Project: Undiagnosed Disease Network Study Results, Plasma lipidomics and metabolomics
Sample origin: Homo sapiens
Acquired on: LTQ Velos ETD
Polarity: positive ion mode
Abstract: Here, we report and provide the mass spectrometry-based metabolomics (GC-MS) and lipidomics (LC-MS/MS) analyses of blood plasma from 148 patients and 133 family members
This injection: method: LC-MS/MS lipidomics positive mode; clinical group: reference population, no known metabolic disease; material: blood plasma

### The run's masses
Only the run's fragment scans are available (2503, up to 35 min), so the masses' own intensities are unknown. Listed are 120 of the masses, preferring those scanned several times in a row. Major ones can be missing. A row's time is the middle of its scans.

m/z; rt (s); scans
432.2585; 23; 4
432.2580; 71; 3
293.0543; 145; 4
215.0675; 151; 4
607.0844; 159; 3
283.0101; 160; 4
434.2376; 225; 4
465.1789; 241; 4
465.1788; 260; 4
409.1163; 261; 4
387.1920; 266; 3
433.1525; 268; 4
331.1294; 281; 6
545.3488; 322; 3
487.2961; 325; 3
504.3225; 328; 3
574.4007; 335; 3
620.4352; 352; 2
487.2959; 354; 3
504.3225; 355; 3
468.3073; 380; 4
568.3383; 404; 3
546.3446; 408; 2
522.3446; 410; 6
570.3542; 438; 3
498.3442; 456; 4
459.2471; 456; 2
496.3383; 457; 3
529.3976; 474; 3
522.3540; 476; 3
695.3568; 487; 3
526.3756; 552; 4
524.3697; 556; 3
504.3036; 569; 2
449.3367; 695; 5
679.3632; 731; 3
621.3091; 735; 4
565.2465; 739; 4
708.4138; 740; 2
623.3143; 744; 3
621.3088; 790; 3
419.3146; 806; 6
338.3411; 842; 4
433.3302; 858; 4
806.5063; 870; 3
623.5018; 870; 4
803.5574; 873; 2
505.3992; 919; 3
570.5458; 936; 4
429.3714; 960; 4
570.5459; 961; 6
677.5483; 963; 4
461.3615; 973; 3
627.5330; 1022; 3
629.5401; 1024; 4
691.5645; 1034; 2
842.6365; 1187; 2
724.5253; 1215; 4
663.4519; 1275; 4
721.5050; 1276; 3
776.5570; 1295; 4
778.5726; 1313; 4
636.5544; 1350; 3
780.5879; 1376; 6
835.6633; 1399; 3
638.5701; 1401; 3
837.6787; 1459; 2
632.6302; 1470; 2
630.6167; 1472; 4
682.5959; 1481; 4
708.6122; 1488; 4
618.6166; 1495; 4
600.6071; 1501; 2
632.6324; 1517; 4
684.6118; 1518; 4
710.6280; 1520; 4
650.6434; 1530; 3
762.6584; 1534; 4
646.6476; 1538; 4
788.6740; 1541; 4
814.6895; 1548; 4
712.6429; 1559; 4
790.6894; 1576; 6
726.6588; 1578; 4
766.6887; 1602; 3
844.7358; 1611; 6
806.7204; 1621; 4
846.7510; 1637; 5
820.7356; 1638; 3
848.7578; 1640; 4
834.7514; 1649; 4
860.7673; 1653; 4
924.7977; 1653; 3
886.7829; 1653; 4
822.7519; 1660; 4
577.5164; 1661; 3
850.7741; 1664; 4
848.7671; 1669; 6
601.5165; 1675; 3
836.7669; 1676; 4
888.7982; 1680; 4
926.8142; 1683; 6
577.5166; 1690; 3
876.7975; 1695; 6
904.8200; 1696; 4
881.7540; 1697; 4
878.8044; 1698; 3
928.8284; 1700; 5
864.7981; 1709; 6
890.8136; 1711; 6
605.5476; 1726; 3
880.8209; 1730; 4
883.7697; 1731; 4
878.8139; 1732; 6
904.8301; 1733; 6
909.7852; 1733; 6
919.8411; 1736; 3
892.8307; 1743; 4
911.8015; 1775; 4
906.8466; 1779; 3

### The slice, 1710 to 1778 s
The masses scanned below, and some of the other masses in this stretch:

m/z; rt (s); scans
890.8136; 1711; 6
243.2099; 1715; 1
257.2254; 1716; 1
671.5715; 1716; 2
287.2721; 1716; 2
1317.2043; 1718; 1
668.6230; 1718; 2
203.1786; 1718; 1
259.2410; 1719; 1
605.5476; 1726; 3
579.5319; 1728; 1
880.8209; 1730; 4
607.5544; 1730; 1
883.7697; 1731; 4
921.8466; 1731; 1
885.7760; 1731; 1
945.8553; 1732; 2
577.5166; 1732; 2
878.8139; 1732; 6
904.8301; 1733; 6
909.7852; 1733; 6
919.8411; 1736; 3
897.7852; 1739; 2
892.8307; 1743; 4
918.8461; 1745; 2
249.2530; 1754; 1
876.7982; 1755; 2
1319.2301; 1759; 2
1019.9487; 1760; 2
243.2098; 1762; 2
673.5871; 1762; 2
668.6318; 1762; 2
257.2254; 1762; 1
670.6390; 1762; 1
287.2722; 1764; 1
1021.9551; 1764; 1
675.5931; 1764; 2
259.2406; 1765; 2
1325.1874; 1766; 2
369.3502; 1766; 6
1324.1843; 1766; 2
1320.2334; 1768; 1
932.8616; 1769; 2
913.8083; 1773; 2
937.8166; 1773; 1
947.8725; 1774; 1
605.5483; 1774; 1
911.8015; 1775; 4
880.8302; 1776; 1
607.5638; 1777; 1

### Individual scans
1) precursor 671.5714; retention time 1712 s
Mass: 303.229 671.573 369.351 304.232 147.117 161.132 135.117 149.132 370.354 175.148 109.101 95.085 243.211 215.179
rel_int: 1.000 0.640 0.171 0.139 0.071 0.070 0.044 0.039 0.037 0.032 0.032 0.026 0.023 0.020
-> Tentatively the lipid CE 18:2 (C45H76O2, [M+Na]+).
Assigned peaks:
- 135.117 C10H15+
- 147.117 C11H15+
- 161.132 C12H17+
- 303.229 C18H32NaO2+
- 369.351 C27H45+
- 671.573 C45H76NaO2+ (precursor)

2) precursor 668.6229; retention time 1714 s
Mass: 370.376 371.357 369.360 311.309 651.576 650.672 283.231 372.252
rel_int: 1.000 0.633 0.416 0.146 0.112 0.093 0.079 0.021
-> Ion formula probably C45H80NO2+. What was isolated is the M+2 isotope of that ion.

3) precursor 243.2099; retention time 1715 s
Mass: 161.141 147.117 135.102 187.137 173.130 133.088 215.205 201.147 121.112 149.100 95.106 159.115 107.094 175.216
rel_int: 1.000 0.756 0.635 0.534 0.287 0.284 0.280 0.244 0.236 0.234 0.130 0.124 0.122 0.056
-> Ion formula C18H27+; adduct and structure open. This scan alone may not settle the call. Some main peaks are unassigned, so the spectrum may be mixed.

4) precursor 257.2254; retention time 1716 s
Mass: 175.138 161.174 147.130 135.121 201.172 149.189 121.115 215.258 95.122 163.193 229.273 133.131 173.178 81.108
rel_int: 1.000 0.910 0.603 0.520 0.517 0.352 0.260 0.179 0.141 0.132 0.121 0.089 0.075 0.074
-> Ion formula C19H29+; adduct and structure open. This scan alone may not settle the call. Some main peaks are unassigned, so the spectrum may be mixed.

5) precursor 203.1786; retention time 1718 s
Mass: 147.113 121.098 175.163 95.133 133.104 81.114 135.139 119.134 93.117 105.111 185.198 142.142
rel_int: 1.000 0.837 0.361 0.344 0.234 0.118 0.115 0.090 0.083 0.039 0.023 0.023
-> Ion formula probably C15H23+. Some main peaks are unassigned, so the spectrum may be mixed.

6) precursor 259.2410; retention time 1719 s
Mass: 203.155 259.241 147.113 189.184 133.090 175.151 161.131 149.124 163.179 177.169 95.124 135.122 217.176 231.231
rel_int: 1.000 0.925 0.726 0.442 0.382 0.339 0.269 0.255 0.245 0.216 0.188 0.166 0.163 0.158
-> Ion formula C19H31+; adduct and structure open. This scan alone may not settle the call. Some main peaks are unassigned, so the spectrum may be mixed.

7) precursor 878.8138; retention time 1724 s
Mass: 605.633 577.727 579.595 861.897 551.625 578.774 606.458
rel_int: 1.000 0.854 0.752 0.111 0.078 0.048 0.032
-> Ion formula probably C55H108NO6+. This scan alone may not settle the call.

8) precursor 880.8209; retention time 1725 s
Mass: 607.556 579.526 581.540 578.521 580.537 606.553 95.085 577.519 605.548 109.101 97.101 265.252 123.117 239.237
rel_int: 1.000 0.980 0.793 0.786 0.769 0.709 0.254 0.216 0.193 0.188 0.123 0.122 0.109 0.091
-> Ion formula C55H108NO6+; adduct and structure open. What was isolated is the M+2 isotope of that ion.

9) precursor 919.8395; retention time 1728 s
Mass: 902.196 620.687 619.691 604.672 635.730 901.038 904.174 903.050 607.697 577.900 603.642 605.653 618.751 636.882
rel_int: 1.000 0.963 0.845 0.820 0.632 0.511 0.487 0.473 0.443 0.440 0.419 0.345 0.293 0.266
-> Ion formula probably C57H111N2O6+. Another ion of the same compound would help confirm this.

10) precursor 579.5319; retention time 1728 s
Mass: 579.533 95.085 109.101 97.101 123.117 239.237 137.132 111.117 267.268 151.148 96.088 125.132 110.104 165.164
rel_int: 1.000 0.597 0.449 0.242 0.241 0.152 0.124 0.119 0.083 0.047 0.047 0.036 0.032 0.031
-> Ion formula probably C37H71O4+.
Assigned peaks:
- 95.085 C7H11+
- 97.101 C7H13+
- 109.101 C8H13+
- 111.117 C8H15+
- 123.117 C9H15+
- 125.132 C9H17+
- 137.132 C10H17+
- 151.148 C11H19+
- 165.164 C12H21+
- 239.237 C16H31O+
- 267.268 C18H35O+
- 579.533 C37H71O4+ (precursor)

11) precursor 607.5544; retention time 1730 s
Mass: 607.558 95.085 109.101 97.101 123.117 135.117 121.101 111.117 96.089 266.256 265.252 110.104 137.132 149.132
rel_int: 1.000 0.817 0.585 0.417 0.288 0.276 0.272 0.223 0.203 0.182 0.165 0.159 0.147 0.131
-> Ion formula probably C39H73O4+.

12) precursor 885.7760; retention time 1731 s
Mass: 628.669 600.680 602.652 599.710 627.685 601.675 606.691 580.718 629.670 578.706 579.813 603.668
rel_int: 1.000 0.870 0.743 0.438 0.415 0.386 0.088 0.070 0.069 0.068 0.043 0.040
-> Ion formula C55H104NaO6+; adduct and structure open. What was isolated is the M+2 isotope of that ion.

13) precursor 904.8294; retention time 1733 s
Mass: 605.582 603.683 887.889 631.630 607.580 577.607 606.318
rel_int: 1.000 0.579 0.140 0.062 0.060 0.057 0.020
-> Ion formula probably C57H110NO6+. This scan alone may not settle the call.

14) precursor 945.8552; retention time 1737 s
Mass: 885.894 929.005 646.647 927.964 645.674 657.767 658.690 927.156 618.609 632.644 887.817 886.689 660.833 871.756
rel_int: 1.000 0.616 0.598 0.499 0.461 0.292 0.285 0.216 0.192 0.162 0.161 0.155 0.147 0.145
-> Ion formula probably C59H113N2O6+. Another ion of the same compound would help confirm this.

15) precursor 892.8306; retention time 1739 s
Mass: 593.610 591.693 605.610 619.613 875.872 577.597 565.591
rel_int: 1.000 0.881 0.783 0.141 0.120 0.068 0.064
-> Ion formula probably C56H110NO6+. Class: Glycerolipids. This scan alone may not settle the call.
Assigned peaks:
- 565.591 C38H77O2+

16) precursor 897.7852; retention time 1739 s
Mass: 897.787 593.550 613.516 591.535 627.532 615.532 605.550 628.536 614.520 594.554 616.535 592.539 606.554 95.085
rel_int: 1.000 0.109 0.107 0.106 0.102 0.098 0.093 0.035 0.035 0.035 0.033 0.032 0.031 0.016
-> Likely formula C56H106O6 ([M+Na]+, ion C56H106NaO6+).
Assigned peaks:
- 95.085 C7H11+
- 591.535 C38H71O4+
- 593.550 C38H73O4+
- 605.550 C39H73O4+
- 613.516 C38H70NaO4+
- 627.532 C39H72NaO4+
- 897.787 C56H106NaO6+ (precursor)

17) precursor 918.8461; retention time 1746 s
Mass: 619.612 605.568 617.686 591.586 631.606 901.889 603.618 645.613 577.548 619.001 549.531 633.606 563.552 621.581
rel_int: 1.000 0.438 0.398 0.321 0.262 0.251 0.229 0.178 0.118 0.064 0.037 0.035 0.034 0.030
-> Ion formula probably C58H112NO6+.

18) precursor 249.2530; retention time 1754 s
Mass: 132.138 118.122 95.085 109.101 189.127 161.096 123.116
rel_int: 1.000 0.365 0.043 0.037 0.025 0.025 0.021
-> Fragments with one fitting formula: 132.138 C7H18NO+, 118.122 C6H16NO+. No confident formula. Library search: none.

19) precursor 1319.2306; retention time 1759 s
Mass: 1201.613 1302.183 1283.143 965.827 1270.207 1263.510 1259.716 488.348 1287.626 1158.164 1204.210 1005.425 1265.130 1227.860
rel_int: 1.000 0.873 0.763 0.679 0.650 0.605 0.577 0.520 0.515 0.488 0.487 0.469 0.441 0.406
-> Ion formula C90H160NO4+; adduct and structure open. Another ion of the same compound would help confirm this.

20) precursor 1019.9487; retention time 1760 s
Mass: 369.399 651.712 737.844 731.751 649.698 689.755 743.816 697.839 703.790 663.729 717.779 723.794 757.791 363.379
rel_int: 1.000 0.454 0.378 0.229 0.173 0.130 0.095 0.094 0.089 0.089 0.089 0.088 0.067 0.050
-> Ion formula probably C72H123O2+. This scan alone may not settle the call. Some main peaks are unassigned, so the spectrum may be mixed.

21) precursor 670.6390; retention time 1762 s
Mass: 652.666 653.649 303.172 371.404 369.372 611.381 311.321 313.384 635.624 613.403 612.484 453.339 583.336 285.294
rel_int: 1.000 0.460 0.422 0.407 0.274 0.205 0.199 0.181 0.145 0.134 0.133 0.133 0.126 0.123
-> Ion formula probably C45H82NO2+. What was isolated is the M+2 isotope of that ion.

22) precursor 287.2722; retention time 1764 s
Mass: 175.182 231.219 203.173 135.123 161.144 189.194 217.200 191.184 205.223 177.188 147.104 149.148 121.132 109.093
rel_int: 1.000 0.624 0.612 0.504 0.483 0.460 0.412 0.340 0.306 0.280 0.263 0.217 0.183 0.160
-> Ion formula C21H35+; adduct and structure open. This scan alone may not settle the call. Some main peaks are unassigned, so the spectrum may be mixed.

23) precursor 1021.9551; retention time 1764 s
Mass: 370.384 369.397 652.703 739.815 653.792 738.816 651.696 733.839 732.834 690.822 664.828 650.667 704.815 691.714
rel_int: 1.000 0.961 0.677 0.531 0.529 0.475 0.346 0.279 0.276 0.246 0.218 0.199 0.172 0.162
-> Ion formula probably C72H123O2+. What was isolated is the M+2 isotope of that ion.

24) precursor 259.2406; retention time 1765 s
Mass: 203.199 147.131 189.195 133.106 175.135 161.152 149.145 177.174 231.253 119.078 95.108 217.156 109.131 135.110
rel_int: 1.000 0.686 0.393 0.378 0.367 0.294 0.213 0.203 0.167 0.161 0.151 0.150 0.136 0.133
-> Ion formula C19H31+; adduct and structure open. This scan alone may not settle the call. Some main peaks are unassigned, so the spectrum may be mixed.

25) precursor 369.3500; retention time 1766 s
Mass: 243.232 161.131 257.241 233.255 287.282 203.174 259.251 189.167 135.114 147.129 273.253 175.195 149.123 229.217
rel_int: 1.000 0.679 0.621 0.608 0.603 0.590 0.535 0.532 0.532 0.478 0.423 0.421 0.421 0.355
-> Ion formula probably C27H45+. This scan alone may not settle the call. Some main peaks are unassigned, so the spectrum may be mixed.

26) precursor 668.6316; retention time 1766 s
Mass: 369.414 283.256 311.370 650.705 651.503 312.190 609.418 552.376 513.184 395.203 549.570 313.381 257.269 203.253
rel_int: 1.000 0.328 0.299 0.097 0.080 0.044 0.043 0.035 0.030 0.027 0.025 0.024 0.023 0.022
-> Ion formula probably C45H82NO2+. Some main peaks are unassigned, so the spectrum may be mixed.

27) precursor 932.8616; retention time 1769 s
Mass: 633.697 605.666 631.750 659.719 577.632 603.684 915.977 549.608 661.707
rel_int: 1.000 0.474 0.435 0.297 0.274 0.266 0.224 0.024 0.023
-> Ion formula probably C59H114NO6+.

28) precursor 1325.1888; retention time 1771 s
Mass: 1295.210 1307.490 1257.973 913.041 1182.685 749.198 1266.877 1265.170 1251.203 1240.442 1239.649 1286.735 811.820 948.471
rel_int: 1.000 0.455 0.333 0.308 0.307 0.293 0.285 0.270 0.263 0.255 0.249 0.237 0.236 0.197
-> Neutral losses: C2H4O2 to 1265.170. No confident formula. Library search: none.

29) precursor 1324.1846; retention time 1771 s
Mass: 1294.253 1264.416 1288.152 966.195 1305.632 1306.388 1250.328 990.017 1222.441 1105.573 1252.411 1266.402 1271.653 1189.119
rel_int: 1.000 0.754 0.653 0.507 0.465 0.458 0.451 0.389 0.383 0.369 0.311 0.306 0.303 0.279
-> Ion formula C90H156NaO4+; adduct and structure open. Another ion of the same compound would help confirm this.

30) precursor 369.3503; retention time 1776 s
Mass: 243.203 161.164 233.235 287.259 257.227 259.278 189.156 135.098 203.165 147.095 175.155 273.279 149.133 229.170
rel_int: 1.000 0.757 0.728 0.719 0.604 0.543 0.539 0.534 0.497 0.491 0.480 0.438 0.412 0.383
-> Ion formula C27H45+; adduct and structure open. This scan alone may not settle the call. Some main peaks are unassigned, so the spectrum may be mixed.

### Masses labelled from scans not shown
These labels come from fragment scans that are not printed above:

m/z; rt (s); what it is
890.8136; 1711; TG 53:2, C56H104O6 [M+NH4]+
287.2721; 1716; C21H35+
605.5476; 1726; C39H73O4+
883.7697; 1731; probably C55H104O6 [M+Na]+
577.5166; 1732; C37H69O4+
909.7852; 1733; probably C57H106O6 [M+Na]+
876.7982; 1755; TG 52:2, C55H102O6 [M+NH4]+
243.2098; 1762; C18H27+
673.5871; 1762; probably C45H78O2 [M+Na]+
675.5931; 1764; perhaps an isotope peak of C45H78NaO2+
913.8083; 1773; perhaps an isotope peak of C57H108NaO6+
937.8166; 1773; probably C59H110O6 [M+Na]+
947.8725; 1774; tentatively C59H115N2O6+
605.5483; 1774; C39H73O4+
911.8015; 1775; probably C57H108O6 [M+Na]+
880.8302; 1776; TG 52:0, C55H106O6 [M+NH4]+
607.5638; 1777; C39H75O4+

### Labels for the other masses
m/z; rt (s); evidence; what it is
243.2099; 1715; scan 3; probably C18H27+ (the spectrum may be mixed)
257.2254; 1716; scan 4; probably C19H29+ (the spectrum may be mixed)
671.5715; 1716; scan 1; tentatively CE 18:2, C45H76O2 [M+Na]+
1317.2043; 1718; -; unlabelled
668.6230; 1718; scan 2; perhaps an isotope peak of C45H80NO2+
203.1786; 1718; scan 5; tentatively C15H23+ (the spectrum may be mixed)
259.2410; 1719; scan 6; probably C19H31+ (the spectrum may be mixed)
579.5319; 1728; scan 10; tentatively C37H71O4+
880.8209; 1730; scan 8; perhaps an isotope peak of C55H108NO6+
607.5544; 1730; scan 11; perhaps an isotope peak of C39H73O4+
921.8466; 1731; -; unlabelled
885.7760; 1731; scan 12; perhaps an isotope peak of C55H104NaO6+
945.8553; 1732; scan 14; tentatively C59H113N2O6+
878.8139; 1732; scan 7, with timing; probably [M+NH4]+ of the molecule that gives 883.7697 (C55H104O6)
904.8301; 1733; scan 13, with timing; probably [M+NH4]+ of the molecule that gives 909.7852 (C57H106O6)
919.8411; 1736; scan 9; tentatively C57H111N2O6+
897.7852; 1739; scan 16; probably C56H106O6 [M+Na]+
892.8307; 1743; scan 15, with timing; probably [M+NH4]+ of the molecule that gives 897.7852 (C56H106O6)
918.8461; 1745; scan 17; tentatively C58H112NO6+
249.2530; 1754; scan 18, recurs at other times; unlabelled (perhaps background, or a peak's tail)
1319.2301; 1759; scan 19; probably C90H160NO4+
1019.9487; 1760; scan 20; tentatively C72H123O2+ (the spectrum may be mixed)
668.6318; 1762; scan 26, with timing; probably [M+NH4]+ of the molecule that gives 673.5871 (C45H78O2)
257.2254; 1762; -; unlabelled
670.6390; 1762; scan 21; perhaps an isotope peak of C45H82NO2+
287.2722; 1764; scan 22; probably C21H35+ (the spectrum may be mixed)
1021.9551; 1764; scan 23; perhaps an isotope peak of C72H123O2+
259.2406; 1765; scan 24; probably C19H31+ (the spectrum may be mixed)
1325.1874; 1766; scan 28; unlabelled
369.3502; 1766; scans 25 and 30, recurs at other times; tentatively C27H45+ (the spectrum may be mixed) (perhaps background, or a peak's tail)
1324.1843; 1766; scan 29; probably C90H156NaO4+
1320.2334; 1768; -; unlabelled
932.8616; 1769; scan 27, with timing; probably [M+NH4]+ of the molecule that gives 937.8166 (C59H110O6)

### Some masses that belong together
- At 1731 s, 2 masses probably come from one molecule, C55H104O6: 883.7697 [M+Na]+ and 878.8139 [M+NH4]+.
- At 1733 s, 2 masses probably come from one molecule, C57H106O6: 909.7852 [M+Na]+ and 904.8301 [M+NH4]+.
- At 1739 s, 2 masses probably come from one molecule, C56H106O6: 897.7852 [M+Na]+ and 892.8307 [M+NH4]+.
- At 1762 s, 2 masses probably come from one molecule, C45H78O2: 673.5871 [M+Na]+ and 668.6318 [M+NH4]+.
- At 1773 s, 2 masses probably come from one molecule, C59H110O6: 937.8166 [M+Na]+ and 932.8616 [M+NH4]+.